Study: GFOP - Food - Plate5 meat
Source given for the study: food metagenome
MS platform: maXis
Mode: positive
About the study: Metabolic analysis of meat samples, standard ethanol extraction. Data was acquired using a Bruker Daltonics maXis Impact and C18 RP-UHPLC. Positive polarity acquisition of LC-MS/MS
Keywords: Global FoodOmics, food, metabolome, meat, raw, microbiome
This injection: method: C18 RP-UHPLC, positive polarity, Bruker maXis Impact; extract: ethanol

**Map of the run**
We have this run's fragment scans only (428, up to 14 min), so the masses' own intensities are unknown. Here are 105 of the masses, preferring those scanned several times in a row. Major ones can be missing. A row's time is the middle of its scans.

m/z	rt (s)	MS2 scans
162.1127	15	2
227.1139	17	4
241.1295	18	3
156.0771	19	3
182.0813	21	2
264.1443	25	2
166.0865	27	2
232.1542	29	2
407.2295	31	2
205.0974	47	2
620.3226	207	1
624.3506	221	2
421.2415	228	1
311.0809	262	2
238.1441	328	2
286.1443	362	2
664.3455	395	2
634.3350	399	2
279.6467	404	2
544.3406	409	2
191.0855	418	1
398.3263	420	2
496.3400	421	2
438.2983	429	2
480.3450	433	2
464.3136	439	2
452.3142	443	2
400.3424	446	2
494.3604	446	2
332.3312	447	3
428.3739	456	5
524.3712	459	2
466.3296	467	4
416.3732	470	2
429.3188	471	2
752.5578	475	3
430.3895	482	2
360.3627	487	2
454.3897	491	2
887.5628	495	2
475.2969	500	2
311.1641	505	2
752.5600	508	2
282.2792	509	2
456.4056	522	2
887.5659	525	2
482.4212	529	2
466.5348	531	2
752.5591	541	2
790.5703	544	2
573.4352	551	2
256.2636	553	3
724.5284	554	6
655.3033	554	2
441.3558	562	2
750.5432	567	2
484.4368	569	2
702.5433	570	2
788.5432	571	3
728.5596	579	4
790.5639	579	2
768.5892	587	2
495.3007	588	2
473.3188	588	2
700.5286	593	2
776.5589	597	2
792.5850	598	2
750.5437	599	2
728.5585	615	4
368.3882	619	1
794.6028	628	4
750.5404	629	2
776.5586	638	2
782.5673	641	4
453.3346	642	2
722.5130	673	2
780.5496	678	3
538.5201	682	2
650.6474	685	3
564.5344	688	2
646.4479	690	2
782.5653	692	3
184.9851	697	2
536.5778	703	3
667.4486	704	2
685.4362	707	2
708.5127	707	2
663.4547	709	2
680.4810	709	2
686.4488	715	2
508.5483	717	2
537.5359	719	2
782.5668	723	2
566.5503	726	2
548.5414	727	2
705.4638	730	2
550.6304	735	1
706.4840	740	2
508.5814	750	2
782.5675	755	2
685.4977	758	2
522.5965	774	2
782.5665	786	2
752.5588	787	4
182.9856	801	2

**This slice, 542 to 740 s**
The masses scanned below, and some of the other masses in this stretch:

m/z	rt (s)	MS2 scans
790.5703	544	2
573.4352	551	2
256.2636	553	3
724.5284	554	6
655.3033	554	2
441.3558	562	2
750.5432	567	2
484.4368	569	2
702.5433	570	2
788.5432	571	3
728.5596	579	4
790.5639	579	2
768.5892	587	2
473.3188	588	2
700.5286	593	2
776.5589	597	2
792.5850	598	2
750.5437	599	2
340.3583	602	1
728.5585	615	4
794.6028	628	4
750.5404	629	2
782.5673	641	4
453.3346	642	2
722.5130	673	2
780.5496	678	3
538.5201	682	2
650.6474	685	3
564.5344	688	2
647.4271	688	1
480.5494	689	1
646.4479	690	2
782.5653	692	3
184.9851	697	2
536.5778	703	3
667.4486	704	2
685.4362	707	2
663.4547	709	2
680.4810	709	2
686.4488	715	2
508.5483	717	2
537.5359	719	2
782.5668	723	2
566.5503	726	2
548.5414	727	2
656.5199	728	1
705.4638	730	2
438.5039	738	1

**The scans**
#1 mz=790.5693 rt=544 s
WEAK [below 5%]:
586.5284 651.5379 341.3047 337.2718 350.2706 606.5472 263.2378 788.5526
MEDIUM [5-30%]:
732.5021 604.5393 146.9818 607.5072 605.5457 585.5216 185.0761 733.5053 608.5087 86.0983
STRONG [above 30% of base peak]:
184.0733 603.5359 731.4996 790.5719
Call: Mass differences fit C3H9N to 731.4996. Ion formula probably C44H82NNaO7P+. A better scan would help confirm this.

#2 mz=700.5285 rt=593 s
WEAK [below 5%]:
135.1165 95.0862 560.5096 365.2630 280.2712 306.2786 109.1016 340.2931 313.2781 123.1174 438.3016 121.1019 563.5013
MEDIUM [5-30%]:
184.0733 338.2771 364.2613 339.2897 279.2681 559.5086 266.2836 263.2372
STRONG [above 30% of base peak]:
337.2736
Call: Fragments: 559.5086 C37H67O3+, 364.2613 C18H39NO4P+, 339.2897 C21H39O3+, 263.2372 C18H31O+, 184.0733 C5H15NO4P+. Ion formula C39H75NO7P+; adduct and structure open.

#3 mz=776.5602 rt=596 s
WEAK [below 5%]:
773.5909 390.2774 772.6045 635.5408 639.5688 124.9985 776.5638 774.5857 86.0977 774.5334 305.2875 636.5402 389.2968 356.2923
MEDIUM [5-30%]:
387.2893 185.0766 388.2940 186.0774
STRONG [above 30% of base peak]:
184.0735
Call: Ion formula C45H79NO7P+; adduct and structure open. Class: Glycerophospholipids.

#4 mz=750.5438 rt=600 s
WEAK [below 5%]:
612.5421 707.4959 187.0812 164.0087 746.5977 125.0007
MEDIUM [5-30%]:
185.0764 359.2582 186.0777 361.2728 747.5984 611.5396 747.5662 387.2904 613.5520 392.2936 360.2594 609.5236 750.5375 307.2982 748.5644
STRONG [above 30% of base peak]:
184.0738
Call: Peaks explained: 392.2936 C20H43NO4P+, 387.2904 C25H39O3+, 359.2582 C23H35O3+, 184.0738 C5H15NO4P+. Ion formula C43H77NO7P+; adduct and structure open. Class: Glycerophospholipids.

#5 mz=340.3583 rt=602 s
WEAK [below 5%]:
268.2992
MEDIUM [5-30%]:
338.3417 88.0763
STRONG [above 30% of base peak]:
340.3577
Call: Ion formula probably C22H46NO+.

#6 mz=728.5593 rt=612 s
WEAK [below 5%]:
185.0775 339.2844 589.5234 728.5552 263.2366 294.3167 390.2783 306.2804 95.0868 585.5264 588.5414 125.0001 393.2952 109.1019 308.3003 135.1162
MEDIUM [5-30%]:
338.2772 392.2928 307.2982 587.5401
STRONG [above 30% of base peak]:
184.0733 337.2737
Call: Ion formula C41H79NO7P+; adduct and structure open. Class: Glycerophospholipids.

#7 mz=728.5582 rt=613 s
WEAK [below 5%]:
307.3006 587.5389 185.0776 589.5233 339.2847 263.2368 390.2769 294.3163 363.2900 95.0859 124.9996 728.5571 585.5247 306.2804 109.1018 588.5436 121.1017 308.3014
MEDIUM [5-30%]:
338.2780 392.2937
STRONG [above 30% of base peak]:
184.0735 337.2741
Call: Ion formula C41H79NO7P+; adduct and structure open. Class: Glycerophospholipids.

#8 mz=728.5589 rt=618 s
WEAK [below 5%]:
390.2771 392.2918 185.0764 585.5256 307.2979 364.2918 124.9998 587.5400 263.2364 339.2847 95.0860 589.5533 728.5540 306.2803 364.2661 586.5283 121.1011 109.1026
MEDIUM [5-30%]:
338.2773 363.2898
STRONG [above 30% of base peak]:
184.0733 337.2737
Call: Ion formula C41H79NO7P+; adduct and structure open. Class: Glycerophospholipids.

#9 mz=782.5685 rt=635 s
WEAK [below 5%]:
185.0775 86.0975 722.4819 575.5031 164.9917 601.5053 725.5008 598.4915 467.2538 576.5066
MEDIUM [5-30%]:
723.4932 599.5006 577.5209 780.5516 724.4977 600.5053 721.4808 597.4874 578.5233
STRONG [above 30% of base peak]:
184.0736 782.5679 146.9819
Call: Ion formula C42H82NNaO8P+; adduct and structure open. Class: Glycerophospholipids.

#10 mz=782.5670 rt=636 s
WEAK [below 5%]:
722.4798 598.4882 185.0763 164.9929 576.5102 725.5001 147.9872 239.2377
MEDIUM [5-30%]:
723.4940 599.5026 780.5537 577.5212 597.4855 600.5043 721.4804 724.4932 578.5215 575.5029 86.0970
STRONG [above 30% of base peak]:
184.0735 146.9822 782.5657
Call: Ion formula C42H82NNaO8P+; adduct and structure open. Class: Glycerophospholipids.

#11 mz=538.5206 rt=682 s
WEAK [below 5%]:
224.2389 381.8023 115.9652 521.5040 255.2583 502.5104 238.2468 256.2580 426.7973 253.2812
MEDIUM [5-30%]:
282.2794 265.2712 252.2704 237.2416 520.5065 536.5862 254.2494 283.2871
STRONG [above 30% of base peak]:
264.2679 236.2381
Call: ceramide; Cer 34:1;O2; C34H67NO3; [M+H]+.

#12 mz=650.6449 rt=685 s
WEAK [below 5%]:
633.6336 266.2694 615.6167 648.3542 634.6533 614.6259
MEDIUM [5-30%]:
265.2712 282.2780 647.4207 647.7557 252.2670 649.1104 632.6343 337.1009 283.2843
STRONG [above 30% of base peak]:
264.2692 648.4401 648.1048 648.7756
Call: Likely formula C42H83NO3 ([M+H]+, ion C42H84NO3+). Much of the strong signal is not assigned to this ion.

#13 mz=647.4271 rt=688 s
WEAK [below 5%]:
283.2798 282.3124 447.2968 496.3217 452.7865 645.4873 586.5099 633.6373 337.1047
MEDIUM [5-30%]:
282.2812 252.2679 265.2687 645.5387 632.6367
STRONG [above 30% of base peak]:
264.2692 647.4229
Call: Formula candidates: C36H59N2O8+ 0.21.

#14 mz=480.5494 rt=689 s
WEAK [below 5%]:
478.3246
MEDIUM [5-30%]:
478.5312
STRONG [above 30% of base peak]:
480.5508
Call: Ion formula probably C33H70N+.

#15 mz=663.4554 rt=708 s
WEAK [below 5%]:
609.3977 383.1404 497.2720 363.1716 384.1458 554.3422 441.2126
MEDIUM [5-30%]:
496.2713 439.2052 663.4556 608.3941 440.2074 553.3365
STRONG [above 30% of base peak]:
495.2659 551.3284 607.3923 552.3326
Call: The precursor loses C4H8 (butene) to 607.3923. C42H63O4P, seen as [M+H]+. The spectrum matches Tris(2,4-di-tert-butylphenyl)phosphate, CC(C)(C)c1ccc(OP(=O)(Oc2ccc(C(C)(C)C)cc2C(C)(C)C)Oc2ccc(C(C)(C)C)cc2C(C)(C)C)c(C(C)(C)C)c1 (MSI level 2). Class: Organic acids and derivatives > Organic phosphoric acids and derivatives.

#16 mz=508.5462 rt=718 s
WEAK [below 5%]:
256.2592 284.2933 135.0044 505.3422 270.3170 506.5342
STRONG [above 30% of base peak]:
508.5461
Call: Ion formula probably C34H70NO+. A better scan would help confirm this.

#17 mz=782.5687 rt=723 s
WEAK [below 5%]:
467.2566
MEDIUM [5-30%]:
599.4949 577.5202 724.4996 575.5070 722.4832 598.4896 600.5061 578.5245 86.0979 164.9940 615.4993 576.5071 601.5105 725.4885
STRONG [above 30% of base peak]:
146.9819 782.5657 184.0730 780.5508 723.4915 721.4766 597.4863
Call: Probably PC 34:1, C42H82NO8P, as [M+Na]+.

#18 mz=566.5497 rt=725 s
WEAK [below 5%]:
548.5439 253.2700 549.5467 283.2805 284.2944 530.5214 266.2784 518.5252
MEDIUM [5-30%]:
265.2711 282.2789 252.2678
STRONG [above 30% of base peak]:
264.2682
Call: Fragments are those of a ceramide. Mass fits Cer 18:1;O2/18:0, C36H71NO3, as [M+H]+.

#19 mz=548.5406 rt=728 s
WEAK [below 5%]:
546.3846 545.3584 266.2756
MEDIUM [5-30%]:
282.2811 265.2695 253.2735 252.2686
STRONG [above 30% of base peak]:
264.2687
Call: Comes out with scan 18, and the two masses fit one molecule, C36H71NO3, as [M+H]+ there and [M+H-H2O]+ here. The fragments point to ceramide: Cer 18:1;O2/18:0, C36H71NO3, [M+H-H2O]+.

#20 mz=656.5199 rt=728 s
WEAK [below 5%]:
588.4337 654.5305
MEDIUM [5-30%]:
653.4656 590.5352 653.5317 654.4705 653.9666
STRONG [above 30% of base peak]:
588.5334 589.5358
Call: Reads as inorganic or metal-containing ion.

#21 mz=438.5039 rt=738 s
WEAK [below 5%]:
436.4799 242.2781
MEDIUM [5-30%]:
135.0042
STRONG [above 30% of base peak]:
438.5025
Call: Ion formula probably C30H64N+.

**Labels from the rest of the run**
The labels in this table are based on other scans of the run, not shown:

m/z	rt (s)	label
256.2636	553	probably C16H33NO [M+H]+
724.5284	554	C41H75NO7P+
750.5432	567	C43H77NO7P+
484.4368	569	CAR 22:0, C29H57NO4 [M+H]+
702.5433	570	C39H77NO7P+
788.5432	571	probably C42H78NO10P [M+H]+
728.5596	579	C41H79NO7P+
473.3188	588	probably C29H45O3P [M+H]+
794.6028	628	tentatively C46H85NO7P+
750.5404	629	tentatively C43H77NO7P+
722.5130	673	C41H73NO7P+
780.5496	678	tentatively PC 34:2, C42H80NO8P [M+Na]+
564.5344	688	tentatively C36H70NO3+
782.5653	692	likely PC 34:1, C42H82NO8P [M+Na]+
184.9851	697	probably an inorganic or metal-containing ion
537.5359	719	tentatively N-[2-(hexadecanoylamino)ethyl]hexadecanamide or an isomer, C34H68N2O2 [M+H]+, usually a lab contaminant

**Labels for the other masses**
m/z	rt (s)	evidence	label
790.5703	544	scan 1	tentatively C44H82NNaO7P+
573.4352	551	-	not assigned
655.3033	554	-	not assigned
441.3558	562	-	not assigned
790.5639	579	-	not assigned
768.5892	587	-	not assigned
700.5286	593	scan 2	probably C39H75NO7P+
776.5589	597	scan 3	C45H79NO7P+
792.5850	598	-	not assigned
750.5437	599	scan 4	C43H77NO7P+
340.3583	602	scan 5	tentatively C22H46NO+
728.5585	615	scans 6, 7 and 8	C41H79NO7P+
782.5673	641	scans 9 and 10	C42H82NNaO8P+
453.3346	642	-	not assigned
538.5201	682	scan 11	Cer 34:1;O2, C34H67NO3 [M+H]+
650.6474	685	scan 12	probably C42H83NO3 [M+H]+ (the spectrum may be mixed)
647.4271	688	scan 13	not assigned
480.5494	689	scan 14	tentatively C33H70N+
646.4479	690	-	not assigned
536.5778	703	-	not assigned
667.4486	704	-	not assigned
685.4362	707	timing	probably [M+Na]+ of the molecule that gives 663.4547 (putatively Tris(2,4-di-tert-butylphenyl)phosphate), usually a lab contaminant
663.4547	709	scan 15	putatively Tris(2,4-di-tert-butylphenyl)phosphate, C42H63O4P [M+H]+, usually a lab contaminant
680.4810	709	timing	probably [M+NH4]+ of the molecule that gives 663.4547 (putatively Tris(2,4-di-tert-butylphenyl)phosphate), usually a lab contaminant
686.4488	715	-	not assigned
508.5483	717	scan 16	tentatively C34H70NO+
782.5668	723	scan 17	likely PC 34:1, C42H82NO8P [M+Na]+
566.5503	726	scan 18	Cer 18:1;O2/18:0, C36H71NO3 [M+H]+
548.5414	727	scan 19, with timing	probably [M+H-H2O]+ of the molecule that gives 566.5503 (Cer 18:1;O2/18:0)
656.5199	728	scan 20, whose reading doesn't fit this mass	not assigned
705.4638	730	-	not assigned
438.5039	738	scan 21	tentatively C30H64N+

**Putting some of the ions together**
- At 709 s, 3 masses probably come from one molecule, putatively Tris(2,4-di-tert-butylphenyl)phosphate (C42H63O4P), usually a lab contaminant: 663.4547 [M+H]+, 685.4362 [M+Na]+ and 680.4810 [M+NH4]+.
- At 726 s, 2 masses probably come from one molecule, Cer 18:1;O2/18:0 (C36H71NO3): 566.5503 [M+H]+ and 548.5414 [M+H-H2O]+.